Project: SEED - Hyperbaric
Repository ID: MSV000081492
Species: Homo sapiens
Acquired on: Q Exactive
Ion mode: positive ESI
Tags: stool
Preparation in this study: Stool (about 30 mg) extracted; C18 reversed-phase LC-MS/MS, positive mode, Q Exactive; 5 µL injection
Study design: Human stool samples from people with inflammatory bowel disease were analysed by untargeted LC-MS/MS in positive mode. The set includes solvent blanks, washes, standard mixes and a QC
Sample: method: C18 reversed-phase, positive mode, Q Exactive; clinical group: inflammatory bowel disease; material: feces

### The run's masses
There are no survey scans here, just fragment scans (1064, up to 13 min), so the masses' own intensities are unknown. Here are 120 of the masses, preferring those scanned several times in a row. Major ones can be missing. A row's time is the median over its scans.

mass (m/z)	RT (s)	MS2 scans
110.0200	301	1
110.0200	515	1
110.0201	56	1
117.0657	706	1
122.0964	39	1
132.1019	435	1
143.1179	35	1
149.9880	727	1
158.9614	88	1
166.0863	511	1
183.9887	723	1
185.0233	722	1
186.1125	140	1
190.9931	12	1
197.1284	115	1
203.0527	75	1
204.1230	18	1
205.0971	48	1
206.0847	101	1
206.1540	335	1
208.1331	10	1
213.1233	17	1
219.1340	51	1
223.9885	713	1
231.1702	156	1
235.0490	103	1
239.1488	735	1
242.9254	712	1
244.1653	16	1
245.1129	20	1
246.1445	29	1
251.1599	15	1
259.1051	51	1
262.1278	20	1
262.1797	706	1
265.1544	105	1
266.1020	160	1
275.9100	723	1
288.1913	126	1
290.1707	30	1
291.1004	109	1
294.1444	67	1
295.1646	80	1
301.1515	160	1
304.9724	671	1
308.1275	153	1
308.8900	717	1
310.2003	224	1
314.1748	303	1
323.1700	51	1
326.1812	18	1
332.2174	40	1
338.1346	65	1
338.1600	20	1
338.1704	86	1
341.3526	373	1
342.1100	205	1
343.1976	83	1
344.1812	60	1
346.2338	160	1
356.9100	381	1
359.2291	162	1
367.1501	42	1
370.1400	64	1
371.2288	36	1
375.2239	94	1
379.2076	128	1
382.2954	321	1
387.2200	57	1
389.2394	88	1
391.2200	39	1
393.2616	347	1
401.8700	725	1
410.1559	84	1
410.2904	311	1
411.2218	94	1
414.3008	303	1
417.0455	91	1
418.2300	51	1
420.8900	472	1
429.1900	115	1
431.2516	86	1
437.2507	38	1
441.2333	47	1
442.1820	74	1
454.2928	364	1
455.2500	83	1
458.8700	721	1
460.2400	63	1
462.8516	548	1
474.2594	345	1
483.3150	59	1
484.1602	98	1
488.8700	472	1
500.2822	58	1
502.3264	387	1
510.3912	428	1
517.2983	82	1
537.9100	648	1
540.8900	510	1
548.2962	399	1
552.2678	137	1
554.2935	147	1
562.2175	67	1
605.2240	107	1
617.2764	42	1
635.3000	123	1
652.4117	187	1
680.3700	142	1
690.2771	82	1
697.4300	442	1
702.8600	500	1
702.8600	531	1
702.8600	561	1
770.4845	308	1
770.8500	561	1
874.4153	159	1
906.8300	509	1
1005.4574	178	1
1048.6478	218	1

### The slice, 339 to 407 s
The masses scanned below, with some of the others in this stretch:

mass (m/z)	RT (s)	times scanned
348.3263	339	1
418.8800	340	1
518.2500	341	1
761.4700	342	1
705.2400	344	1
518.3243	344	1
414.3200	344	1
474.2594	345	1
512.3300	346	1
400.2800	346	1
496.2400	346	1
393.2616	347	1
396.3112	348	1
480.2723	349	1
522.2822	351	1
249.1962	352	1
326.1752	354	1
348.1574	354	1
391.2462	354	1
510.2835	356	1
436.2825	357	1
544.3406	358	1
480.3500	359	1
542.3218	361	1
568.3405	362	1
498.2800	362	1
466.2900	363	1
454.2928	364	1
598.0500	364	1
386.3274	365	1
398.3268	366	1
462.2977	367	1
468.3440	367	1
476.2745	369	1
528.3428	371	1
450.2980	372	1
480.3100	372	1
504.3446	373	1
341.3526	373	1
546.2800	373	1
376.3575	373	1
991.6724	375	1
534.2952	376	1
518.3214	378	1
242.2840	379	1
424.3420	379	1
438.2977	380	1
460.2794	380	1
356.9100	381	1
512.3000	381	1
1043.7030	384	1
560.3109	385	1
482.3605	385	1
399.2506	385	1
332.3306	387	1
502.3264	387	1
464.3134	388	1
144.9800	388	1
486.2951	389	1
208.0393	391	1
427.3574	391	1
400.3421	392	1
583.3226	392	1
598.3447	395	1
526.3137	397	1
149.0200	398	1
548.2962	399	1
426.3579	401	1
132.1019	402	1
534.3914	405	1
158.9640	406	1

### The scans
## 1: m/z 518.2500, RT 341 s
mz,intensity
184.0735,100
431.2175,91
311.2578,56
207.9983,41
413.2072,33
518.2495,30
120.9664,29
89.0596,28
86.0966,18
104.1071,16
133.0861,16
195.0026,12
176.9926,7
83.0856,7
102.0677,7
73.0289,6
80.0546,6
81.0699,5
Composition C22H42NNaO9P+; not identified further. Estimated probability 1.00. Class: Glycerophospholipids.
Annotated peaks:
- 73.0289 C3H5O2+
- 81.0699 C6H9+
- 83.0856 C6H11+
- 86.0966 C5H12N+
- 89.0596 C4H9O2+
- 104.1071 C5H14NO+
- 133.0861 C6H13O3+
- 176.9926 C3H7NaO5P+
- 195.0026 C3H9NaO6P+
- 207.9983 C3H8NNaO6P+
- 311.2578 C19H35O3+
- 518.2495 C22H42NNaO9P+ precursor

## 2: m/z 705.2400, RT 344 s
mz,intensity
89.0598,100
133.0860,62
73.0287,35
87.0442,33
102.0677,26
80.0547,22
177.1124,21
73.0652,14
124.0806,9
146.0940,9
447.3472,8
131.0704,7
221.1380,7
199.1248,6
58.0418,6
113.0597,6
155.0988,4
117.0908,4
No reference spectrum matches. No formula scored well. Small ions: 133.0860 C6H13O3+, 131.0704 C6H11O3+, 113.0597 C6H9O2+, 89.0598 C4H9O2+, 87.0442 C4H7O2+, 73.0652 C4H9O+, 73.0287 C3H5O2+.

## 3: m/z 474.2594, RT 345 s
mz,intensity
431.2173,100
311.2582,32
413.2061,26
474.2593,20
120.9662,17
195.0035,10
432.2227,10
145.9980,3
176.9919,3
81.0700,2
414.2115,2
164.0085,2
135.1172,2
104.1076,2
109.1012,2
A weak lead: LPE 16:1, C21H42NO7P, [M+Na]+. Estimated probability 0.52.
Annotated peaks:
- 195.0035 C3H9NaO6P+
- 311.2582 C19H35O3+ (C2H7NNaO4P lost)
- 413.2061 C19H35NaO6P+ (C2H7NO lost)
- 431.2173 C19H37NaO7P+ (C2H5N lost)
- 474.2593 C21H42NNaO7P+ precursor

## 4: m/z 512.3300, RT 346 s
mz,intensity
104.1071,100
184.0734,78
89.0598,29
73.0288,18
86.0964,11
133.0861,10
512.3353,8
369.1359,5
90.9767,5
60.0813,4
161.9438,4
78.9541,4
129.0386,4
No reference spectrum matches. No formula scored well. Small ions: 133.0861 C6H13O3+, 104.1071 C5H14NO+, 89.0598 C4H9O2+, 86.0964 C5H12N+, 73.0288 C3H5O2+.

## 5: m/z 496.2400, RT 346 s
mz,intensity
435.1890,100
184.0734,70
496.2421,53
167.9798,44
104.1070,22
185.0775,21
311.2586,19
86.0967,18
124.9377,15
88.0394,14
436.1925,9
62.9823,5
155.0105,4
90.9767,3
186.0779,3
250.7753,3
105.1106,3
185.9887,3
Appears at about the same time as scan 3, and together they fit one molecule, C21H42NO7P, as [M+Na]+ there and [M+2Na-H]+ here. Going by this scan only: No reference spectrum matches. No formula scored well. Small ions: 104.1070 C5H14NO+, 88.0394 C3H6NO2+, 86.0967 C5H12N+.

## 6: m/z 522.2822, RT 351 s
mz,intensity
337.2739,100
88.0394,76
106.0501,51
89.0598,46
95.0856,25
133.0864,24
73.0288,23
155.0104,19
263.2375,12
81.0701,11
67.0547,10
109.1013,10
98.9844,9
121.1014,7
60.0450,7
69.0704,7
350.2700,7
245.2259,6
A weak lead: LPS 18:2, C24H44NO9P, [M+H]+. Estimated probability 0.62.
Annotated peaks:
- 60.0450 C2H6NO+
- 67.0547 C5H7+
- 69.0704 C5H9+
- 73.0288 C3H5O2+
- 81.0701 C6H9+
- 88.0394 C3H6NO2+
- 89.0598 C4H9O2+
- 95.0856 C7H11+
- 98.9844 H4O4P+
- 106.0501 C3H8NO3+
- 109.1013 C8H13+
- 121.1014 C9H13+
- 133.0864 C6H13O3+
- 155.0104 C3H8O5P+
- 245.2259 C18H29+
- 263.2375 C18H31O+
- 337.2739 C21H37O3+ (C3H8NO6P lost)
- 350.2700 C21H36NO3+ (C3H9O6P lost)

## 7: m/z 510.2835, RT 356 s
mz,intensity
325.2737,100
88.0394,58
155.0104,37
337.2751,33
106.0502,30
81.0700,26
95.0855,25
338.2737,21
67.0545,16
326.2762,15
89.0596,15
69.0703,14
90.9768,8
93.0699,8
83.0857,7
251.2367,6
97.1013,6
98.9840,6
A weak lead: LPS 17:1, C23H44NO9P, [M+H]+. Estimated probability 0.69.
Annotated peaks:
- 67.0545 C5H7+
- 69.0703 C5H9+
- 81.0700 C6H9+
- 83.0857 C6H11+
- 88.0394 C3H6NO2+
- 89.0596 C4H9O2+
- 93.0699 C7H9+
- 95.0855 C7H11+
- 97.1013 C7H13+
- 98.9840 H4O4P+
- 106.0502 C3H8NO3+
- 155.0104 C3H8O5P+
- 251.2367 C17H31O+
- 325.2737 C20H37O3+ (C3H8NO6P lost)
- 337.2751 C21H37O3+ (C2H8NO6P lost)

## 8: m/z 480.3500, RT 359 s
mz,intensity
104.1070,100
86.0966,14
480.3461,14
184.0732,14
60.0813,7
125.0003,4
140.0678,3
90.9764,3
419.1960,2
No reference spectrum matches. No formula scored well. Small ions: 104.1070 C5H14NO+, 86.0966 C5H12N+, 60.0813 C3H10N+.

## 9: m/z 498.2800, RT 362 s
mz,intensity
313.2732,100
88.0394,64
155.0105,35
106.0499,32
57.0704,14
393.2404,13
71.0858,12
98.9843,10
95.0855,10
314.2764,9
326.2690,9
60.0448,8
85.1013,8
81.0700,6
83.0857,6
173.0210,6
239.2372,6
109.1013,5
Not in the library, but it fragments like LPS 18:1 offset by -26.0157 = -C2H2. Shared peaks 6, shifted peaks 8. That gives C22H44NO9P ([M+H]+). The scaffold is a hypothesis.
Annotated peaks:
- 81.0700 C6H9+
- 83.0857 C6H11+
- 88.0394 C3H6NO2+
- 95.0855 C7H11+
- 98.9843 H4O4P+
- 106.0499 C3H8NO3+
- 109.1013 C8H13+
- 155.0105 C3H8O5P+
- 173.0210 C3H10O6P+
- 239.2372 C16H31O+
- 313.2732 C19H37O3+ (C3H8NO6P lost)
- 326.2690 C19H36NO3+ (C3H9O6P lost)
- 393.2404 C19H38O6P+ (C3H7NO3 lost)

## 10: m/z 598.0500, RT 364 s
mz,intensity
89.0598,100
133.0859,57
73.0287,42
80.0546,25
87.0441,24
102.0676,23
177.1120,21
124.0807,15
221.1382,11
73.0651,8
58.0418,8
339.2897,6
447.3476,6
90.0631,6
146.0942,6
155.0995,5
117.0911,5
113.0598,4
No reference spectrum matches. No formula scored well. Small ions: 133.0859 C6H13O3+, 89.0598 C4H9O2+, 87.0441 C4H7O2+, 73.0651 C4H9O+, 73.0287 C3H5O2+.

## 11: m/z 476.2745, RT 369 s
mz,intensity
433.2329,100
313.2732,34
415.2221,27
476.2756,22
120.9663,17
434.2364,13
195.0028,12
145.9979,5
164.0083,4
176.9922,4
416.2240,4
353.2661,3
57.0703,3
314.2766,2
LPE 16:0, C21H44NO7P, [M+Na]+ (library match).
Annotated peaks:
- 145.9979 C2H6NNaO3P+
- 164.0083 C2H8NNaO4P+
- 176.9922 C3H7NaO5P+
- 195.0028 C3H9NaO6P+
- 313.2732 C19H37O3+ (C2H7NNaO4P lost)
- 353.2661 C19H38NaO4+ (C2H6NO3P lost)
- 415.2221 C19H37NaO6P+ (C2H7NO lost)
- 433.2329 C19H39NaO7P+ (C2H5N lost)
- 476.2756 C21H44NNaO7P+ precursor

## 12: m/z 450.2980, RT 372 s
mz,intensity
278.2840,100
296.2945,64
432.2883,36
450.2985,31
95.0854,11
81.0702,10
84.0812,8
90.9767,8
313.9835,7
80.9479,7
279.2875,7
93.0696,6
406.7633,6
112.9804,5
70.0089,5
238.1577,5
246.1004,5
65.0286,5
Composition C22H45NO6P+; not identified further. Estimated probability 1.00. Class: Glycerophospholipids.
Annotated peaks:
- 81.0702 C6H9+
- 84.0812 C5H10N+
- 93.0696 C7H9+
- 95.0854 C7H11+
- 238.1577 C10H25NO3P+
- 278.2840 C19H36N+ (C3H9O6P lost)
- 296.2945 C19H38NO+ (C3H7O5P lost)
- 432.2883 C22H43NO5P+ (H2O lost)
- 450.2985 C22H45NO6P+ precursor

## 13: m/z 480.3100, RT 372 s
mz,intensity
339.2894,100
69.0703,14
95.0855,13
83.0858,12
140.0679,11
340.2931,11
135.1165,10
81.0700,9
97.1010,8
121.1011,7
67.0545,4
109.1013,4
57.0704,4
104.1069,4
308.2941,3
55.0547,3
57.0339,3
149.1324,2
Level 3: LPE 18:1 | C23H46NO7P | [M+H]+.
Annotated peaks:
- 57.0704 C4H9+
- 67.0545 C5H7+
- 69.0703 C5H9+
- 81.0700 C6H9+
- 83.0858 C6H11+
- 95.0855 C7H11+
- 97.1010 C7H13+
- 109.1013 C8H13+
- 121.1011 C9H13+
- 135.1165 C10H15+
- 339.2894 C21H39O3+ (C2H8NO4P lost)

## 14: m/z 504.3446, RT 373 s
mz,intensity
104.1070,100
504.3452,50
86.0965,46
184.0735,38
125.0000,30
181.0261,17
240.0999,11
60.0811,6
C26H51NO6P+; most likely C26H50NO6P as [M+H]+. No structure assigned. Estimated probability 0.94. Class: Glycerophospholipids.
Annotated peaks:
- 60.0811 C3H10N+
- 86.0965 C5H12N+
- 104.1070 C5H14NO+
- 125.0000 C2H6O4P+
- 181.0261 C5H10O5P+
- 184.0735 C5H15NO4P+
- 240.0999 C8H19NO5P+
- 504.3452 C26H51NO6P+ precursor

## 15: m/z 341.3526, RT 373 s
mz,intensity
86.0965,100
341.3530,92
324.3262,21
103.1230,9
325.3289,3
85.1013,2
C21H45N2O+; most likely C21H44N2O as [M+H]+. No structure assigned. Estimated probability 0.99. Class: Fatty Acyls.
Annotated peaks:
- 86.0965 C5H12N+
- 103.1230 C5H15N2+
- 324.3262 C21H42NO+ (NH3 lost)
- 341.3530 C21H45N2O+ precursor
Structure candidates for C21H44N2O [M+H]+, most likely first:
- 0.11 N-(5-aminopentyl)hexadecanamide, CCCCCCCCCCCCCCCC(=O)NCCCCCN (in silico)
- 0.89 none of these

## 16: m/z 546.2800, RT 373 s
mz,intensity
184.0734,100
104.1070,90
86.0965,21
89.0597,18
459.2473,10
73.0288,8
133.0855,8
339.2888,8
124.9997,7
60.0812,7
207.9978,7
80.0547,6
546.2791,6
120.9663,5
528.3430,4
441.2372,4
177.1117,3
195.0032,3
Composition C24H46NNaO9P+; not identified further. Estimated probability 0.97. Class: Glycerophospholipids. Another ion of the same compound would help confirm this.
Annotated peaks:
- 60.0812 C3H10N+
- 73.0288 C3H5O2+
- 86.0965 C5H12N+
- 89.0597 C4H9O2+
- 104.1070 C5H14NO+
- 133.0855 C6H13O3+
- 207.9978 C3H8NNaO6P+
- 339.2888 C21H39O3+
- 459.2473 C21H41NaO7P+ (C3H5NO2 lost)
- 546.2791 C24H46NNaO9P+ precursor

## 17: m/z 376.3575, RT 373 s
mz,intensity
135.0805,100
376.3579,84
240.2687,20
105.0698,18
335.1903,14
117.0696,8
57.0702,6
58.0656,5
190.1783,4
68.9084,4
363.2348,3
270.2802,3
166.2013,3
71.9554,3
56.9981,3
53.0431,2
Composition C25H46NO+; not identified further. Estimated probability 0.99.
Annotated peaks:
- 57.0702 C4H9+
- 58.0656 C3H8N+
- 105.0698 C8H9+
- 117.0696 C9H9+
- 135.0805 C9H11O+
- 240.2687 C16H34N+ (C9H12O lost)
- 376.3579 C25H46NO+ precursor
Structure candidates for C25H45NO [M+H]+, most likely first:
- 0.13 N-[2-(4-methoxyphenyl)ethyl]hexadecan-1-amine, CCCCCCCCCCCCCCCCNCCc1ccc(OC)cc1
- 0.87 none of these

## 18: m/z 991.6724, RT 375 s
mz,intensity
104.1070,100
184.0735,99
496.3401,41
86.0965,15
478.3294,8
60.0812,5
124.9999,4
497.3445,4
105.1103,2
Composition C48H101N2O14P2+; not identified further. Estimated probability 0.98.
Annotated peaks:
- 60.0812 C3H10N+
- 86.0965 C5H12N+
- 104.1070 C5H14NO+
- 184.0735 C5H15NO4P+
- 478.3294 C24H49NO6P+

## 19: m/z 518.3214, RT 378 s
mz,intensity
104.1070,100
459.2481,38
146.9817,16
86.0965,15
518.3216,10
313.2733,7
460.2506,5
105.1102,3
C24H50NO7P, seen as [M+Na]+: LPC 16:0. (lysophosphatidylcholine).
Annotated peaks:
- 86.0965 C5H12N+
- 104.1070 C5H14NO+
- 146.9817 C2H5NaO4P+
- 313.2733 C19H37O3+
- 459.2481 C21H41NaO7P+ (C3H9N lost)
- 518.3216 C24H50NNaO7P+ precursor

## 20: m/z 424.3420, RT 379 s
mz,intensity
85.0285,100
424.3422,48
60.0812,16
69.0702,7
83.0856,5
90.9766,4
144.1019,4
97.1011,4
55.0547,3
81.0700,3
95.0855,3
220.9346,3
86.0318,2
Composition C25H46NO4+; not identified further. Estimated probability 1.00. Class: Fatty Acyls.
Annotated peaks:
- 60.0812 C3H10N+
- 69.0702 C5H9+
- 83.0856 C6H11+
- 85.0285 C4H5O2+
- 424.3422 C25H46NO4+ precursor

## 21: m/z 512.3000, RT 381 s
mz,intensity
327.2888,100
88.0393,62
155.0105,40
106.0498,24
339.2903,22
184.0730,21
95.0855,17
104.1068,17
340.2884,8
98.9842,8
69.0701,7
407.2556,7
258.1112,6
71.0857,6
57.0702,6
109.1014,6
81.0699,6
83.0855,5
A weak lead: LPS 17:0, C23H46NO9P, [M+H]+. Estimated probability 0.57.
Annotated peaks:
- 57.0702 C4H9+
- 69.0701 C5H9+
- 71.0857 C5H11+
- 81.0699 C6H9+
- 83.0855 C6H11+
- 88.0393 C3H6NO2+
- 95.0855 C7H11+
- 98.9842 H4O4P+
- 104.1068 C5H14NO+
- 106.0498 C3H8NO3+
- 109.1014 C8H13+
- 155.0105 C3H8O5P+
- 184.0730 C5H15NO4P+
- 258.1112 C8H21NO6P+
- 327.2888 C20H39O3+ (C3H8NO6P lost)
- 339.2903 C21H39O3+ (C2H8NO6P lost)
- 407.2556 C20H40O6P+ (C3H7NO3 lost)

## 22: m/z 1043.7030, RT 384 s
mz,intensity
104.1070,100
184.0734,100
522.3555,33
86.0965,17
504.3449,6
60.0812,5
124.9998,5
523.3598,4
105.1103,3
Composition C52H105N2O14P2+; not identified further. Estimated probability 0.99.
Annotated peaks:
- 60.0812 C3H10N+
- 86.0965 C5H12N+
- 104.1070 C5H14NO+
- 124.9998 C2H6O4P+
- 184.0734 C5H15NO4P+
- 504.3449 C26H51NO6P+

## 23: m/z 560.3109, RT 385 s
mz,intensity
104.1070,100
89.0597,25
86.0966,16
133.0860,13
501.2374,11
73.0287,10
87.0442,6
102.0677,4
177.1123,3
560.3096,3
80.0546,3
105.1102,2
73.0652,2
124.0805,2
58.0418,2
Probably LPC 18:1, C26H52NO7P, as [M+K]+. Estimated probability 0.85.
Annotated peaks:
- 73.0287 C3H5O2+
- 86.0966 C5H12N+
- 87.0442 C4H7O2+
- 104.1070 C5H14NO+
- 501.2374 C23H43KO7P+ (C3H9N lost)
- 560.3096 C26H52KNO7P+ precursor

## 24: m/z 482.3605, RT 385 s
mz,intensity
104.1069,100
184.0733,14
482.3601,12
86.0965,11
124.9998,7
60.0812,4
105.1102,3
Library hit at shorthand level: LPC O-16:0 | C24H52NO6P | [M+H]+. Class: ether lysophosphatidylcholine.
Annotated peaks:
- 60.0812 C3H10N+
- 86.0965 C5H12N+
- 104.1069 C5H14NO+
- 124.9998 C2H6O4P+
- 184.0733 C5H15NO4P+
- 482.3601 C24H53NO6P+ precursor

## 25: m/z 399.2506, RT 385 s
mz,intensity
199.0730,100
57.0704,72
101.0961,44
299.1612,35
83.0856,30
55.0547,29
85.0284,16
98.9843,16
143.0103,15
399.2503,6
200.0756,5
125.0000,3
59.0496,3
Tri(butoxyethyl)phosphate, CCCCOCCOP(=O)(OCCOCCCC)OCCOCCCC; C18H39O7P, [M+H]+. No standard was run. Estimated probability 0.97. Class: Organic phosphoric acids and derivatives.
Annotated peaks:
- 55.0547 C4H7+
- 57.0704 C4H9+ (piece *CCCC)
- 83.0856 C6H11+
- 85.0284 C4H5O2+
- 98.9843 H4O4P+
- 101.0961 C6H13O+ (piece *CCOCCCC)
- 143.0103 C2H8O5P+
- 199.0730 C6H16O5P+
- 299.1612 C12H28O6P+ (piece *OP(=O)(OCCOCCCC)OCCOCCCC)
- 399.2503 C18H40O7P+ precursor
Structure candidates for C18H39O7P [M+H]+, most likely first:
- 0.97 Tri(butoxyethyl)phosphate, CCCCOCCOP(=O)(OCCOCCCC)OCCOCCCC
- 0.03 none of these

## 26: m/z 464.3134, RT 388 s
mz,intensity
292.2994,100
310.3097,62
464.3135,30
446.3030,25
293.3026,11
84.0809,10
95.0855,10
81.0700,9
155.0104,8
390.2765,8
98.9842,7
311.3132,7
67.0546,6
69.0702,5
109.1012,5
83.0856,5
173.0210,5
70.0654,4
C23H47NO6P+; most likely C23H46NO6P as [M+H]+. No structure assigned. Estimated probability 0.98.
Annotated peaks:
- 67.0546 C5H7+
- 69.0702 C5H9+
- 70.0654 C4H8N+
- 81.0700 C6H9+
- 83.0856 C6H11+
- 84.0809 C5H10N+
- 95.0855 C7H11+
- 98.9842 H4O4P+
- 109.1012 C8H13+
- 155.0104 C3H8O5P+
- 173.0210 C3H10O6P+
- 292.2994 C20H38N+ (C3H9O6P lost)
- 310.3097 C20H40NO+ (C3H7O5P lost)
- 390.2765 C20H41NO4P+ (C3H6O2 lost)
- 446.3030 C23H45NO5P+ (H2O lost)
- 464.3135 C23H47NO6P+ precursor
Structure candidates for C23H46NO6P [M+H]+, most likely first:
- 0.13 CCCCCC=CCC=CCCCCCCCCNCCOP(=O)(O)OCC(O)CO (in silico)
- 0.87 none of these

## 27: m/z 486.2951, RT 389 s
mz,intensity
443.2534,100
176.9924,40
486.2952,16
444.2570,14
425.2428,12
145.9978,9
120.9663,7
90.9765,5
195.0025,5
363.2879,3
Elutes with scan 26, and together they fit one molecule, C23H46NO6P, as [M+H]+ there and [M+Na]+ here. [M+Na]+ of LPE O-18:2, C23H46NO6P. Estimated probability 0.90.
Annotated peaks:
- 145.9978 C2H6NNaO3P+
- 176.9924 C3H7NaO5P+
- 195.0025 C3H9NaO6P+
- 425.2428 C21H39NaO5P+ (C2H7NO lost)
- 443.2534 C21H41NaO6P+ (C2H5N lost)
- 486.2952 C23H46NNaO6P+ precursor

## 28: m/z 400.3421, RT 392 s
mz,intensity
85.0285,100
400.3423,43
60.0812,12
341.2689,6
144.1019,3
Composition C23H46NO4+; not identified further. Estimated probability 1.00. Class: Fatty Acyls.
Annotated peaks:
- 60.0812 C3H10N+
- 85.0285 C4H5O2+
- 341.2689 C20H37O4+ (C3H9N lost)
- 400.3423 C23H46NO4+ precursor

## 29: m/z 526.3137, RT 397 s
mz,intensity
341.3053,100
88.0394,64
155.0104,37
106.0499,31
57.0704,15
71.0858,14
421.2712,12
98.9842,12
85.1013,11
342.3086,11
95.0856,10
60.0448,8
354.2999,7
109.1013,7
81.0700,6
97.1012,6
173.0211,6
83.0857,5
A weak lead: LPS 18:0, C24H48NO9P, [M+H]+. Estimated probability 0.70.
Annotated peaks:
- 57.0704 C4H9+
- 60.0448 C2H6NO+
- 71.0858 C5H11+
- 81.0700 C6H9+
- 83.0857 C6H11+
- 85.1013 C6H13+
- 88.0394 C3H6NO2+
- 95.0856 C7H11+
- 97.1012 C7H13+
- 98.9842 H4O4P+
- 106.0499 C3H8NO3+
- 109.1013 C8H13+
- 155.0104 C3H8O5P+
- 173.0211 C3H10O6P+
- 341.3053 C21H41O3+ (C3H8NO6P lost)
- 354.2999 C21H40NO3+ (C3H9O6P lost)
- 421.2712 C21H42O6P+ (C3H7NO3 lost)

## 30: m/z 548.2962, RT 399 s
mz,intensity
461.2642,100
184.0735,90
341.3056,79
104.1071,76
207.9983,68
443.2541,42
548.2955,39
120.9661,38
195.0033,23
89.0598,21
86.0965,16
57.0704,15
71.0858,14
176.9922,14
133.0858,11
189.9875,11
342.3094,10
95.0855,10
Comes out with scan 29, and together they fit one molecule, C24H48NO9P, as [M+H]+ there and [M+Na]+ here. A weak lead: LPS 18:0, C24H48NO9P, [M+Na]+. Estimated probability 0.66.
Annotated peaks:
- 57.0704 C4H9+
- 71.0858 C5H11+
- 86.0965 C5H12N+
- 89.0598 C4H9O2+
- 95.0855 C7H11+
- 104.1071 C5H14NO+
- 133.0858 C6H13O3+
- 176.9922 C3H7NaO5P+
- 189.9875 C3H6NNaO5P+
- 195.0033 C3H9NaO6P+
- 207.9983 C3H8NNaO6P+
- 341.3056 C21H41O3+
- 548.2955 C24H48NNaO9P+ precursor

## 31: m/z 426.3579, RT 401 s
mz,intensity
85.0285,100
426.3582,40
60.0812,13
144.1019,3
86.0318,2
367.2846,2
Composition C25H48NO4+; not identified further. Estimated probability 1.00.
Annotated peaks:
- 60.0812 C3H10N+
- 85.0285 C4H5O2+
- 426.3582 C25H48NO4+ precursor

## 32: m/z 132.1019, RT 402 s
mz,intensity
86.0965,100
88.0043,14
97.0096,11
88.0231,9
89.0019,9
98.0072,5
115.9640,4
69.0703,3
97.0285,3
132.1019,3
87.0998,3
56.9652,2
C6H14NO2+; most likely C6H13NO2 as [M+H]+. No structure assigned. Estimated probability 0.99.
Annotated peaks:
- 86.0965 C5H12N+ (CH2O2 lost)
- 132.1019 C6H14NO2+ precursor
Structure candidates for C6H13NO2 [M+H]+, most likely first:
- 0.13 Leucine, CC(C)CC(N)C(=O)O
- 0.06 Isoleucine, CCC(C)C(N)C(=O)O
- 0.04 Norleucine, CCCCC(N)C(=O)O
- 0.77 none of these

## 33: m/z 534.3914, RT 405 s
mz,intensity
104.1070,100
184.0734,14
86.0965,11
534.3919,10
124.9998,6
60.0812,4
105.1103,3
Composition C28H57NO6P+; not identified further. Estimated probability 0.99. Class: Glycerophospholipids.
Annotated peaks:
- 60.0812 C3H10N+
- 86.0965 C5H12N+
- 104.1070 C5H14NO+
- 124.9998 C2H6O4P+
- 184.0734 C5H15NO4P+
- 534.3919 C28H57NO6P+ precursor

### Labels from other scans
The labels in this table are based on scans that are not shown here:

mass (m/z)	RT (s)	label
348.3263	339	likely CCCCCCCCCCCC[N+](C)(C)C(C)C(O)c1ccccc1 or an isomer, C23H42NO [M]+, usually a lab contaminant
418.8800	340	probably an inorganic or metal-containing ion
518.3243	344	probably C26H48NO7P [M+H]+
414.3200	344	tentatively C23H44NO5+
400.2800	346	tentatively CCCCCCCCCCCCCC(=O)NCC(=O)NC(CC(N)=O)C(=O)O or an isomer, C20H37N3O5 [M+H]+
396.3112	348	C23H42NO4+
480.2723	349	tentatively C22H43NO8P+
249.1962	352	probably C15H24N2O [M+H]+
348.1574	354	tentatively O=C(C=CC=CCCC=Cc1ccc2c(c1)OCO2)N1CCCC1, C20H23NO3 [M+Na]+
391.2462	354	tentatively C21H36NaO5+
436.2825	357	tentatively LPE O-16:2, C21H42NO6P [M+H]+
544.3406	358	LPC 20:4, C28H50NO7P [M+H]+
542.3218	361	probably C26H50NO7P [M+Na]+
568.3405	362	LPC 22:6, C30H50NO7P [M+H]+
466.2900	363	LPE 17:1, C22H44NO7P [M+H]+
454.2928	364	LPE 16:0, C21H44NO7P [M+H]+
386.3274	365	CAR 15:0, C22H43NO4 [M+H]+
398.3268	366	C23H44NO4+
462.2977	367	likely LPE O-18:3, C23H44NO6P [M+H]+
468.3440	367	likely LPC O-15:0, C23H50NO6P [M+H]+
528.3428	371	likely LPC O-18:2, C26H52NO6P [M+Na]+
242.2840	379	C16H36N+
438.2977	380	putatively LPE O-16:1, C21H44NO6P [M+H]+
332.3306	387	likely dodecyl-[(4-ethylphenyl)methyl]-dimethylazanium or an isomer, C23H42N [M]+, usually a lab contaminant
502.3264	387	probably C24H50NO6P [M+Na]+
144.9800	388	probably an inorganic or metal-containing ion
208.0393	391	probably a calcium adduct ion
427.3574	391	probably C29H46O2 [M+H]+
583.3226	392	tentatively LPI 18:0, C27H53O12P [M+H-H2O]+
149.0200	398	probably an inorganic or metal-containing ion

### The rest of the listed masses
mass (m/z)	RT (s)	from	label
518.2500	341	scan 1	C22H42NNaO9P+
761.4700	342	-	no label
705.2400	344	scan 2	no label
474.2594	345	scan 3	tentatively LPE 16:1, C21H42NO7P [M+Na]+
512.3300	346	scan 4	no label
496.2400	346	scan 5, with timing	probably [M+2Na-H]+ of the molecule that gives 474.2594 (tentatively LPE 16:1)
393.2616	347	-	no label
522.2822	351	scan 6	tentatively LPS 18:2, C24H44NO9P [M+H]+
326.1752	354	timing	probably [M+H]+ of the molecule that gives 348.1574 (tentatively O=C(C=CC=CCCC=Cc1ccc2c(c1)OCO2)N1CCCC1)
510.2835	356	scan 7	tentatively LPS 17:1, C23H44NO9P [M+H]+
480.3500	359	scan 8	no label
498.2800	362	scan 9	probably C22H44NO9P [M+H]+
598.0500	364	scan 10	no label
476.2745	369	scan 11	putatively LPE 16:0, C21H44NO7P [M+Na]+
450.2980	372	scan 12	C22H45NO6P+
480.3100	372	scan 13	LPE 18:1, C23H46NO7P [M+H]+
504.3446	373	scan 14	probably C26H50NO6P [M+H]+
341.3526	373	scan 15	probably C21H44N2O [M+H]+
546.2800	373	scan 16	probably C24H46NNaO9P+
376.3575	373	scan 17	C25H46NO+
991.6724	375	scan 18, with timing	probably [2M+H]+ of the molecule that gives 518.3214 (putatively LPC 16:0)
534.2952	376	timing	probably [M+K]+ of the molecule that gives 518.3214 (putatively LPC 16:0)
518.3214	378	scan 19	putatively LPC 16:0, C24H50NO7P [M+Na]+
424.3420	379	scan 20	C25H46NO4+
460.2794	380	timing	probably [M+Na]+ of the molecule that gives 438.2977 (putatively LPE O-16:1)
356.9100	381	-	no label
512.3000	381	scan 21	tentatively LPS 17:0, C23H46NO9P [M+H]+
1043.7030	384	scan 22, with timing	probably [2M+H]+ of the molecule that gives 560.3109 (likely LPC 18:1)
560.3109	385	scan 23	likely LPC 18:1, C26H52NO7P [M+K]+
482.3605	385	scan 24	putatively LPC O-16:0, C24H52NO6P [M+H]+
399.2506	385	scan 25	Tri(butoxyethyl)phosphate, C18H39O7P [M+H]+, usually a lab contaminant
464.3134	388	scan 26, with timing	probably [M+H]+ of the molecule that gives 486.2951 (LPE O-18:2)
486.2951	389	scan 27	LPE O-18:2, C23H46NO6P [M+Na]+
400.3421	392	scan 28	C23H46NO4+
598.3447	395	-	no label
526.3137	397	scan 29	tentatively LPS 18:0, C24H48NO9P [M+H]+
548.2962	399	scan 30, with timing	probably [M+Na]+ of the molecule that gives 526.3137 (tentatively LPS 18:0)
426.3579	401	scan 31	C25H48NO4+
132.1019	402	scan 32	probably C6H13NO2 [M+H]+
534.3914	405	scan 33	C28H57NO6P+
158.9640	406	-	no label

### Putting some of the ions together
- At 345 s, 2 masses probably come from one molecule, tentatively LPE 16:1 (C21H42NO7P): 474.2594 [M+Na]+ and 496.2400 [M+2Na-H]+.
- At 354 s, 2 masses probably come from one molecule, tentatively O=C(C=CC=CCCC=Cc1ccc2c(c1)OCO2)N1CCCC1 (C20H23NO3): 348.1574 [M+Na]+ and 326.1752 [M+H]+.
- At 378 s, 3 masses probably come from one molecule, putatively LPC 16:0 (C24H50NO7P): 518.3214 [M+Na]+, 534.2952 [M+K]+ and 991.6724 [2M+H]+.
- At 380 s, 2 masses probably come from one molecule, putatively LPE O-16:1 (C21H44NO6P): 438.2977 [M+H]+ and 460.2794 [M+Na]+.
- At 385 s, 2 masses probably come from one molecule, likely LPC 18:1 (C26H52NO7P): 560.3109 [M+K]+ and 1043.7030 [2M+H]+.
- At 389 s, 2 masses probably come from one molecule, LPE O-18:2 (C23H46NO6P): 486.2951 [M+Na]+ and 464.3134 [M+H]+.
- At 397 s, 2 masses probably come from one molecule, tentatively LPS 18:0 (C24H48NO9P): 526.3137 [M+H]+ and 548.2962 [M+Na]+.